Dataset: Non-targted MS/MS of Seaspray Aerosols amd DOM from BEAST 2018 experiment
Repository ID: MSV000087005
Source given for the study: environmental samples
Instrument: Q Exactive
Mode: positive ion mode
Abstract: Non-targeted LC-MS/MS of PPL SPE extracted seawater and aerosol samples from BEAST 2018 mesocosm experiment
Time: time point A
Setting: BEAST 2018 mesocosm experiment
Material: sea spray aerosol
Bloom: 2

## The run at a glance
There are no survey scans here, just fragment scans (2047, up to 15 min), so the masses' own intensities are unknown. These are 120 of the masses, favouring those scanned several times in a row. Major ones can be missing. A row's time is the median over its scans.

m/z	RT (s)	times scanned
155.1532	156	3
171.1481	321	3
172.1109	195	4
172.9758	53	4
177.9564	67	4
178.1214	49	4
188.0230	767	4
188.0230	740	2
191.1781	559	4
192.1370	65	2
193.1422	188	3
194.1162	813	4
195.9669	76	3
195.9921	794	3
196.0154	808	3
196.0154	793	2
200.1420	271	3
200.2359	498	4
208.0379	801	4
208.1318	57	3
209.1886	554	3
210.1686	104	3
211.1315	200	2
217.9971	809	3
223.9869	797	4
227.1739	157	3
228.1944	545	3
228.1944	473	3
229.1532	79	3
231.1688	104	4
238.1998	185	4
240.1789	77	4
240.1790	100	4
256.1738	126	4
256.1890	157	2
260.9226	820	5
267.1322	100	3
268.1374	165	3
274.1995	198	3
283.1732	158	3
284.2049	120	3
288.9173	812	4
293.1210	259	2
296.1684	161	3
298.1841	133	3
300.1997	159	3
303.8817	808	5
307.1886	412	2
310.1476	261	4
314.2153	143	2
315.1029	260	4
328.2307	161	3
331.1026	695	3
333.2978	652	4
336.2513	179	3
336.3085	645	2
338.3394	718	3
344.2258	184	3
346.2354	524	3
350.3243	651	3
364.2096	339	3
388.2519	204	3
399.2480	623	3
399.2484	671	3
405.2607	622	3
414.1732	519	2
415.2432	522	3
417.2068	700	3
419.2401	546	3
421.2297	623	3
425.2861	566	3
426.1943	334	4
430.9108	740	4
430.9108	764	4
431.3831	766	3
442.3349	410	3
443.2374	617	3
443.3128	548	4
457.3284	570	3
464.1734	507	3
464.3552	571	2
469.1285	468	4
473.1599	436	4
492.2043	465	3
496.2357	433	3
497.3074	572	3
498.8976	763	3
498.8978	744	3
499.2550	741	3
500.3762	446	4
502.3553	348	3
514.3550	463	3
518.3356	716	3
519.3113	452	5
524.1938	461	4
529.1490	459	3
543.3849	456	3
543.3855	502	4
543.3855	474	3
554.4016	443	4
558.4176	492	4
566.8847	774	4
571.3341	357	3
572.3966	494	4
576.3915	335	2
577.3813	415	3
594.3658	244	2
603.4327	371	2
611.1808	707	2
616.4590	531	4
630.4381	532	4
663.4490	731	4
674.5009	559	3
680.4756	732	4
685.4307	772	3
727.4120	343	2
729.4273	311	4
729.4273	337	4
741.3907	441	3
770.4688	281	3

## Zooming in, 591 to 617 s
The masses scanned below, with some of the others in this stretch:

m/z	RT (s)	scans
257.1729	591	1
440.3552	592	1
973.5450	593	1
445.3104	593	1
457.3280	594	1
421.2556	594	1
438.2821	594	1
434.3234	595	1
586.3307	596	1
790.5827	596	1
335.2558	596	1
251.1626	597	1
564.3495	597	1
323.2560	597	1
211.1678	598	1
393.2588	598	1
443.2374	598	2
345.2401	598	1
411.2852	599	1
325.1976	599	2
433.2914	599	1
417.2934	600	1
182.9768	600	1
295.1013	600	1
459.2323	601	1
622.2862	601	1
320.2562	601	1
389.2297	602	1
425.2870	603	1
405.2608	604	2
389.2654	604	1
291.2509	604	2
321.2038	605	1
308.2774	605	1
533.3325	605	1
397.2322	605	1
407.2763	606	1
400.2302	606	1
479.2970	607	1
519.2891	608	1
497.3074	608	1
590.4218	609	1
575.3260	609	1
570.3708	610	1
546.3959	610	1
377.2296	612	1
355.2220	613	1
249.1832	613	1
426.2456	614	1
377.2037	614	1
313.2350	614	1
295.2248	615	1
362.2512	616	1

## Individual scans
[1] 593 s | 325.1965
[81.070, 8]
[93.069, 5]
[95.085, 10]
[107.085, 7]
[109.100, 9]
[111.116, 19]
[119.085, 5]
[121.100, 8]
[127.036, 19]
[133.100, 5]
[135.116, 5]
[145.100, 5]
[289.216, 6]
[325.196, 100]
Ranked ion formulas (unconfirmed): C16H30NaO5+ 0.10. By mass alone: 145.100 C11H13+, 135.116 C10H15+, 133.100 C10H13+, 121.100 C9H13+, 119.085 C9H11+, 111.116 C8H15+, 109.100 C8H13+, 107.085 C8H11+, 95.085 C7H11+, 93.069 C7H9+, 81.070 C6H9+.

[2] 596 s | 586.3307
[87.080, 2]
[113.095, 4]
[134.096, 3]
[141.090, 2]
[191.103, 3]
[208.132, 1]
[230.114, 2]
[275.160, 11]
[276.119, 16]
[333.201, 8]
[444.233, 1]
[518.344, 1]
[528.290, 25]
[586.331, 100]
Best ion formula, uncertain: C31H49NNaO8+.
Peaks: 87.080 C5H11O+; 113.095 C7H13O+; 134.096 C9H12N+; 141.090 C8H13O2+; 191.103 C10H16NaO2+; 208.132 C12H18NO2+; 230.114 C12H17NNaO2+; 275.160 C15H24NaO3+; 276.119 C13H19NNaO4+; 333.201 C18H30NaO4+; 444.233 C23H35NNaO6+; 518.344 C30H48NO6+ loss of CHNaO2; 528.290 C28H43NNaO7+ loss of C3H6O; 586.331 C31H49NNaO8+ precursor

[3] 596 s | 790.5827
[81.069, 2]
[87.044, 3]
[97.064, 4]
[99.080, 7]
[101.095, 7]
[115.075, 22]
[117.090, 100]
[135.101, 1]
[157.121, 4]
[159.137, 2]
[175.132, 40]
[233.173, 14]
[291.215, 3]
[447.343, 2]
[M+NH4]+ of C39H80O14, probably CC(O)COC(C)COC(C)COC(C)COC(C)COC(C)COC(C)COC(C)COC(C)COC(C)COC(C)COC(C)COC(C)CO. Class: Organooxygen compounds.
Peaks: 99.080 C6H11O+; 101.095 C6H13O+; 115.075 C6H11O2+; 117.090 C6H13O2+; 175.132 C9H19O3+; 233.173 C12H25O4+
Possible structures for C39H80O14 [M+NH4]+ (probability): CC(O)COC(C)COC(C)COC(C)COC(C)COC(C)COC(C)COC(C)COC(C)COC(C)COC(C)COC(C)COC(C)CO (0.76); other (0.24)

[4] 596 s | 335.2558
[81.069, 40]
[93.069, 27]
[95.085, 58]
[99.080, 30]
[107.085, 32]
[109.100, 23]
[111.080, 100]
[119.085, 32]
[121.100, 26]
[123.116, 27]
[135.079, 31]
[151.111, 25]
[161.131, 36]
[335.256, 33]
Ion formula C21H35O3+; adduct and structure open. May be an in-source fragment.
Peaks: 81.069 C6H9+; 93.069 C7H9+; 95.085 C7H11+; 99.080 C6H11O+; 107.085 C8H11+; 109.100 C8H13+; 111.080 C7H11O+; 119.085 C9H11+; 121.100 C9H13+; 123.116 C9H15+; 135.079 C9H11O+; 151.111 C10H15O+; 161.131 C12H17+; 335.256 C21H35O3+ precursor

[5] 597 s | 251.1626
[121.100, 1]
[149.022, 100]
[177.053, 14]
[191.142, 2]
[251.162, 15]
Ion formula C15H23O3+; adduct and structure open. A better scan would help confirm this. Some main peaks are unassigned, so the spectrum may be mixed.

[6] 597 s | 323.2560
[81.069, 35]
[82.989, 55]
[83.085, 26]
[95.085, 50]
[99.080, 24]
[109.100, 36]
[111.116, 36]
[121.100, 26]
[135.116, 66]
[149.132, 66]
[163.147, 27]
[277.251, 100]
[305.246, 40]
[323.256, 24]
Ion C20H35O3+, likely [M+H]+ of C20H34O3; structure open. Class: Prenol lipids.
Peaks: 81.069 C6H9+; 83.085 C6H11+; 95.085 C7H11+; 99.080 C6H11O+; 109.100 C8H13+; 111.116 C8H15+; 121.100 C9H13+; 135.116 C10H15+; 149.132 C11H17+; 163.147 C12H19+; 277.251 C19H33O+ loss of CH2O2; 305.246 C20H33O2+ loss of H2O; 323.256 C20H35O3+ precursor
Possible structures for C20H34O3 [M+H]+ (probability): Imbricatolic Acid, C=C1CCC2C(C)(C(=O)O)CCCC2(C)C1CCC(C)CCO (0.13); other (0.87)

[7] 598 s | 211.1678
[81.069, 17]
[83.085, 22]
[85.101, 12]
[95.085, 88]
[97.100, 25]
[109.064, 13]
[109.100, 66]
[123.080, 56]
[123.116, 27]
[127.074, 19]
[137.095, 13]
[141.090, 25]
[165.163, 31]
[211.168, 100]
Ion C13H23O2+, likely [M+H]+ of C13H22O2; structure open.
Peaks: 81.069 C6H9+; 83.085 C6H11+; 85.101 C6H13+; 95.085 C7H11+; 97.100 C7H13+; 109.064 C7H9O+; 109.100 C8H13+; 123.080 C8H11O+ loss of C5H12O; 123.116 C9H15+ loss of C4H8O2; 127.074 C7H11O2+ loss of C6H12; 137.095 C9H13O+ loss of C4H10O; 141.090 C8H13O2+ loss of C5H10; 165.163 C12H21+ loss of CH2O2; 211.168 C13H23O2+ precursor

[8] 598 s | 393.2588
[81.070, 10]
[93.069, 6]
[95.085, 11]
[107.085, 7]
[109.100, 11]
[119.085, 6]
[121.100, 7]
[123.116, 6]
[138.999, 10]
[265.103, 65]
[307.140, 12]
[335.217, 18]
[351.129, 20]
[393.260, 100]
Best ion formula, uncertain: C23H37O5+.

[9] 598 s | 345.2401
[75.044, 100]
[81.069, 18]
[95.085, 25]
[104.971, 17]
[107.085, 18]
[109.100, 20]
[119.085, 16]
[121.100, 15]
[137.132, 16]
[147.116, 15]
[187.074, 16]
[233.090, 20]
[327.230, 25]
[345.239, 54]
Ion formula C22H33O3+; adduct and structure open.
Peaks: 75.044 C3H7O2+; 81.069 C6H9+; 95.085 C7H11+; 107.085 C8H11+; 109.100 C8H13+; 119.085 C9H11+; 121.100 C9H13+; 137.132 C10H17+; 147.116 C11H15+; 187.074 C12H11O2+; 327.230 C22H31O2+ loss of H2O; 345.239 C22H33O3+ precursor

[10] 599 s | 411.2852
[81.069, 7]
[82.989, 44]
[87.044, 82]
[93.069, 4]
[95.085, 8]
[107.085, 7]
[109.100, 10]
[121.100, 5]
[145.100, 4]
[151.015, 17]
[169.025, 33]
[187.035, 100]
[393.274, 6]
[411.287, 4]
Best ion formula, uncertain: C19H43N2O5S+. This ion alone may not settle the call.

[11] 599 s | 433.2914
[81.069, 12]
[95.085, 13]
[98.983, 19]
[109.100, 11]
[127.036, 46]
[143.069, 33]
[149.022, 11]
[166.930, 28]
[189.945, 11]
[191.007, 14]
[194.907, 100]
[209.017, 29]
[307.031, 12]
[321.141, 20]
By mass alone: 143.069 C7H11O3+, 109.100 C8H13+, 95.085 C7H11+, 81.069 C6H9+.

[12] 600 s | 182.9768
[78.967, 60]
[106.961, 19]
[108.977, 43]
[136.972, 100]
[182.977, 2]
[M+H]+ of C4H6O4S2; best candidate, uncertain: 2-(carboxymethyldisulfanyl)acetic acid, O=C(O)CSSCC(=O)O. Class: Carboxylic acids and derivatives.
Peaks: 78.967 CH3S2+; 106.961 C2H3OS2+ loss of C2H4O3; 108.977 C2H5OS2+ loss of C2H2O3; 136.972 C3H5O2S2+ loss of CH2O2; 182.977 C4H7O4S2+ precursor
Possible structures for C4H6O4S2 [M+H]+ (probability): 2-(carboxymethyldisulfanyl)acetic acid, O=C(O)CSSCC(=O)O (0.56); (2-sulfanylacetyl)sulfanyl 2-hydroxyacetate, O=C(CO)OSC(=O)CS (0.03); other (0.41)

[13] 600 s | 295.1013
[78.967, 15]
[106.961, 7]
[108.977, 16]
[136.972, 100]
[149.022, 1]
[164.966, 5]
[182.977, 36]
Ion C12H23O4S2+, likely [M+H]+ of C12H22O4S2; structure open. Class: Carboxylic acids and derivatives.
Peaks: 78.967 CH3S2+; 106.961 C2H3OS2+; 108.977 C2H5OS2+; 136.972 C3H5O2S2+; 164.966 C4H5O3S2+; 182.977 C4H7O4S2+

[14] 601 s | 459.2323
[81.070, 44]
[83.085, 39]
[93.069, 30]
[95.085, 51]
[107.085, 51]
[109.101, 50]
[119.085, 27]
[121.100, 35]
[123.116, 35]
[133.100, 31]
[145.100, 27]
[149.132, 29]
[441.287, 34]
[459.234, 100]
Ion C24H36NaO7+, likely [M+Na]+ of C24H36O7; structure open.
Peaks: 81.070 C6H9+; 83.085 C6H11+; 93.069 C7H9+; 95.085 C7H11+; 107.085 C8H11+; 109.101 C8H13+; 119.085 C9H11+; 121.100 C9H13+; 123.116 C9H15+; 133.100 C10H13+; 145.100 C11H13+; 149.132 C11H17+; 459.234 C24H36NaO7+ precursor

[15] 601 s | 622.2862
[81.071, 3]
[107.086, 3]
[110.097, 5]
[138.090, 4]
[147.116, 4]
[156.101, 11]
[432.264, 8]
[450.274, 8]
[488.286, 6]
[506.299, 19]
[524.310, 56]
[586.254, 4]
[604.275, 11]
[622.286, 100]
Mass differences fit H2O to 604.275, H3PO4 to 524.310. By mass alone: 156.101 C8H14NO2+, 147.116 C11H15+, 138.090 C8H12NO+.

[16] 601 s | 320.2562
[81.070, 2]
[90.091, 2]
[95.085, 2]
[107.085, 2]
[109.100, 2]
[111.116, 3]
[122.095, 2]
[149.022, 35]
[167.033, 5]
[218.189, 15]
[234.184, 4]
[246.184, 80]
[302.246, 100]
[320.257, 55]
Ion C20H34NO2+, likely [M+H]+ of C20H33NO2; structure open.
Peaks: 218.189 C15H24N+; 246.184 C16H24NO+ loss of C4H10O; 302.246 C20H32NO+ loss of H2O; 320.257 C20H34NO2+ precursor

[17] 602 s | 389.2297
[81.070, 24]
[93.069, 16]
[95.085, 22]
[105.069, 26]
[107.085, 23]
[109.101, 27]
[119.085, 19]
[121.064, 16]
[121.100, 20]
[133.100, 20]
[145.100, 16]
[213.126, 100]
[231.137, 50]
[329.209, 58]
Ion C23H33O5+, likely [M+H]+ of C23H32O5; structure open. Class: Prenol lipids.
Peaks: 81.070 C6H9+; 93.069 C7H9+; 95.085 C7H11+; 105.069 C8H9+; 107.085 C8H11+; 109.101 C8H13+; 119.085 C9H11+; 121.064 C8H9O+; 121.100 C9H13+; 133.100 C10H13+; 145.100 C11H13+; 213.126 C15H17O+; 231.137 C15H19O2+; 329.209 C21H29O3+ loss of C2H4O2

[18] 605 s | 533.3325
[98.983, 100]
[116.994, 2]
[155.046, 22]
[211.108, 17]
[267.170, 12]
Ion formula C24H55O8P2+; adduct and structure open. Class: Organic phosphoric acids and derivatives.
Peaks: 98.983 H4O4P+; 155.046 C4H12O4P+; 211.108 C8H20O4P+; 267.170 C12H28O4P+

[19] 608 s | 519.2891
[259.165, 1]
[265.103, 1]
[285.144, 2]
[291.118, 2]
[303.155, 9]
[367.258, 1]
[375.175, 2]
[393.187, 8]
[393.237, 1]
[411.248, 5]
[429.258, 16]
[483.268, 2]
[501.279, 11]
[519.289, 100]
Ion C27H44NaO8+, likely [M+Na]+ of C27H44O8; structure open.
Peaks: 259.165 C15H24NaO2+; 265.103 C12H18NaO5+; 285.144 C16H22NaO3+; 291.118 C14H20NaO5+; 303.155 C16H24NaO4+; 367.258 C23H36NaO2+; 375.175 C19H28NaO6+; 393.187 C19H30NaO7+; 411.248 C24H36NaO4+; 429.258 C24H38NaO5+ loss of C3H6O3; 501.279 C27H42NaO7+ loss of H2O; 519.289 C27H44NaO8+ precursor

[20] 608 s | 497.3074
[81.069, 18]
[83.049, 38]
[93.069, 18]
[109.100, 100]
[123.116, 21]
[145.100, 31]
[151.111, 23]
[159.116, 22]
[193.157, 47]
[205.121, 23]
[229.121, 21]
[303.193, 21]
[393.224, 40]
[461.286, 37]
Appears at about the same time as scan 19, and the two masses fit one molecule, C27H44O8, as [M+Na]+ there and [M+H]+ here. That would make the ion C27H45O8+.
Peaks: 81.069 C6H9+; 83.049 C5H7O+; 93.069 C7H9+; 109.100 C8H13+; 123.116 C9H15+; 145.100 C11H13+; 151.111 C10H15O+; 159.116 C12H15+; 193.157 C13H21O+; 205.121 C13H17O2+; 229.121 C15H17O2+; 303.193 C19H27O3+; 393.224 C22H33O6+; 461.286 C27H41O6+ loss of 2 H2O

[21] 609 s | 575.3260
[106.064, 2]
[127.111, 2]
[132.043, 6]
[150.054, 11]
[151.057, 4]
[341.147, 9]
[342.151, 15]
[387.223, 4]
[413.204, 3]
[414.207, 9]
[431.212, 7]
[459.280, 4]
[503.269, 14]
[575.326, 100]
By mass alone: 127.111 C8H15O+, 106.064 C7H8N+.

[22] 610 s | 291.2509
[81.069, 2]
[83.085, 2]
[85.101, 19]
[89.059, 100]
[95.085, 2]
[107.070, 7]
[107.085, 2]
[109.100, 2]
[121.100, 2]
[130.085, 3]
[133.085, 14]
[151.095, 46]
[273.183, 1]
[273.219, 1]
Ion C16H35O4+, likely [M+H]+ of C16H34O4; structure open. Class: Organooxygen compounds.
Peaks: 85.101 C6H13+; 107.070 C4H11O3+; 151.095 C6H15O4+

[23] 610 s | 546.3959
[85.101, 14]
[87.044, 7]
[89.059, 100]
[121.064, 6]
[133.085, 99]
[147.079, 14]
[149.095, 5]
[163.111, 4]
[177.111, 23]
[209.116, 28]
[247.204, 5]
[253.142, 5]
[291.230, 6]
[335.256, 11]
Tentatively CCCCCCCCCc1ccc(OCCOCCOCCOCCOCCOCCOCCO)cc1 or a related isomer (C29H52O8, [M+NH4]+). Class: Benzene and substituted derivatives.
Peaks: 85.101 C6H13+; 87.044 C4H7O2+; 121.064 C8H9O+; 147.079 C10H11O+; 149.095 C10H13O+; 163.111 C11H15O+; 209.116 C12H17O3+; 247.204 C17H27O+; 253.142 C14H21O4+; 291.230 C19H31O2+
Possible structures for C29H52O8 [M+NH4]+ (probability): CCCCCCCCCc1ccc(OCCOCCOCCOCCOCCOCCOCCO)cc1 (0.21); CCCCCCC(C)(C)c1ccc(OCCOCCOCCOCCOCCOCCOCCO)cc1 (0.18); other (0.61)

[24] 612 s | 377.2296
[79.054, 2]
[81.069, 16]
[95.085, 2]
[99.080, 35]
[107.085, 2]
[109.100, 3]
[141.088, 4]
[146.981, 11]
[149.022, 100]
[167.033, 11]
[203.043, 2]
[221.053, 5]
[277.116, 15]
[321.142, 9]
Ion C22H33O5+, likely [M+H]+ of C22H32O5; structure open.
Peaks: 81.069 C6H9+; 99.080 C6H11O+; 149.022 C8H5O3+; 167.033 C8H7O4+

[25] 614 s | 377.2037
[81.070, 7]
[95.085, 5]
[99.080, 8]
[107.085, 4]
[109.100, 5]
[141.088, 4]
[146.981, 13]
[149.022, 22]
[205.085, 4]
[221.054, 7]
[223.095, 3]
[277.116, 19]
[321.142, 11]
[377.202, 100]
Ion C16H35NaO6P+, likely [M+Na]+ of C16H35O6P; structure open. A better scan would help confirm this.
Peaks: 81.070 C6H9+; 95.085 C7H11+; 99.080 C6H11O+; 107.085 C8H11+; 109.100 C8H13+; 141.088 C6H14NaO2+; 146.981 C2H5NaO4P+; 221.054 C6H15NaO5P+; 277.116 C10H23NaO5P+; 321.142 C12H27NaO6P+ loss of C4H8; 377.202 C16H35NaO6P+ precursor
Possible structures for C16H35O6P [M+Na]+ (probability): CCCCOCCOP(=O)(OCCCC)OCCOCCCC (in silico) (0.17); other (0.83)

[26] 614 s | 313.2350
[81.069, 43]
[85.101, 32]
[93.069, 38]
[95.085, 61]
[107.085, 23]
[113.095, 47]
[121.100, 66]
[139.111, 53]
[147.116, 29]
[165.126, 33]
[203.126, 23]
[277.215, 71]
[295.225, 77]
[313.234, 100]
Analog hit: FA 18:2;O3 | [M+H-H2O]+ | delta +2.0157 | +H2. That gives C18H33O4+. The link is tentative.
Peaks: 81.069 C6H9+; 85.101 C6H13+; 93.069 C7H9+; 95.085 C7H11+; 107.085 C8H11+; 113.095 C7H13O+; 121.100 C9H13+; 139.111 C9H15O+; 147.116 C11H15+; 165.126 C11H17O+; 277.215 C18H29O2+ loss of 2 H2O; 295.225 C18H31O3+ loss of H2O; 313.234 C18H33O4+ precursor

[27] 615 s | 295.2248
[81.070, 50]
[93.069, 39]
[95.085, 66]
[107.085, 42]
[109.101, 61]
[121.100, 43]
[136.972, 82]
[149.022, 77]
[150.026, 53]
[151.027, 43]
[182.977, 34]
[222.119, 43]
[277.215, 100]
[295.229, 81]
Mass differences fit H2O to 277.215. By mass alone: 121.100 C9H13+, 109.101 C8H13+, 107.085 C8H11+, 95.085 C7H11+, 93.069 C7H9+, 81.070 C6H9+.

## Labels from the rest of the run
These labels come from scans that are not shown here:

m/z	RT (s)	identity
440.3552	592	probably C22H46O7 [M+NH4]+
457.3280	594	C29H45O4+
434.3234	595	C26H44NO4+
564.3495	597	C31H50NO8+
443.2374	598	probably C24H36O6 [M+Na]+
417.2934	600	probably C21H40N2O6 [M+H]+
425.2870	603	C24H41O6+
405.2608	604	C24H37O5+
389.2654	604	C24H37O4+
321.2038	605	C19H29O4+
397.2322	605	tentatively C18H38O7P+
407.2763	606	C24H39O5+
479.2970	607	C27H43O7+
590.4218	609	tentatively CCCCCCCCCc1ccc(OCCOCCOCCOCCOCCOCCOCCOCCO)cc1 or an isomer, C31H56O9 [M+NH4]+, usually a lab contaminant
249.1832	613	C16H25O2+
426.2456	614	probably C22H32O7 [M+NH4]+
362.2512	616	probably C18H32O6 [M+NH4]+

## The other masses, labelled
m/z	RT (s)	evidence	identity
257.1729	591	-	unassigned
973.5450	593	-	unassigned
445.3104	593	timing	probably [M+Na]+ of the molecule that gives 440.3552 (C22H46O7)
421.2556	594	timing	probably [M+H]+ of the molecule that gives 443.2374 (C24H36O6)
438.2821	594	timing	probably [M+NH4]+ of the molecule that gives 443.2374 (C24H36O6)
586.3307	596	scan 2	tentatively C31H49NNaO8+
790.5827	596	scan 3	likely CC(O)COC(C)COC(C)COC(C)COC(C)COC(C)COC(C)COC(C)COC(C)COC(C)COC(C)COC(C)COC(C)CO, C39H80O14 [M+NH4]+, usually a lab contaminant
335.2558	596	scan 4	C21H35O3+
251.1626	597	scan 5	probably C15H23O3+ (the spectrum may be mixed)
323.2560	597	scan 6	probably C20H34O3 [M+H]+
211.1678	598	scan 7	probably C13H22O2 [M+H]+
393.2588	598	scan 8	tentatively C23H37O5+
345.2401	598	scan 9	C22H33O3+
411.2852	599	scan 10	tentatively C19H43N2O5S+
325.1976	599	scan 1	unassigned
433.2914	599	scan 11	unassigned
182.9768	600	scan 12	tentatively 2-(carboxymethyldisulfanyl)acetic acid, C4H6O4S2 [M+H]+
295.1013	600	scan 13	probably C12H22O4S2 [M+H]+
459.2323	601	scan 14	probably C24H36O7 [M+Na]+
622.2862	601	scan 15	unassigned
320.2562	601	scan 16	probably C20H33NO2 [M+H]+
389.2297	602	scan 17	probably C23H32O5 [M+H]+
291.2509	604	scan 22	probably C16H34O4 [M+H]+
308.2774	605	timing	probably [M+NH4]+ of the molecule that gives 291.2509 (C16H34O4)
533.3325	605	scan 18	C24H55O8P2+
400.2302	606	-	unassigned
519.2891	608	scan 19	probably C27H44O8 [M+Na]+
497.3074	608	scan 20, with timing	probably [M+H]+ of the molecule that gives 519.2891 (C27H44O8)
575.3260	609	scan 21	unassigned
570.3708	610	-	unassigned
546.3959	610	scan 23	tentatively CCCCCCCCCc1ccc(OCCOCCOCCOCCOCCOCCOCCO)cc1 or an isomer, C29H52O8 [M+NH4]+, usually a lab contaminant
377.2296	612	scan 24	probably C22H32O5 [M+H]+
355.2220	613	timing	probably [M+H]+ of the molecule that gives 377.2037 (C16H35O6P)
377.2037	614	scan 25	probably C16H35O6P [M+Na]+
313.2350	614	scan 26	C18H33O4+
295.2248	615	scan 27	unassigned

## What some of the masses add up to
- At 592 s, 2 masses probably come from one molecule, C22H46O7: 440.3552 [M+NH4]+ and 445.3104 [M+Na]+.
- At 598 s, 3 masses probably come from one molecule, C24H36O6: 443.2374 [M+Na]+, 421.2556 [M+H]+ and 438.2821 [M+NH4]+.
- At 604 s, 2 masses probably come from one molecule, C16H34O4: 291.2509 [M+H]+ and 308.2774 [M+NH4]+.
- At 608 s, 2 masses probably come from one molecule, C27H44O8: 519.2891 [M+Na]+ and 497.3074 [M+H]+.
- At 614 s, 2 masses probably come from one molecule, C16H35O6P: 377.2037 [M+Na]+ and 355.2220 [M+H]+.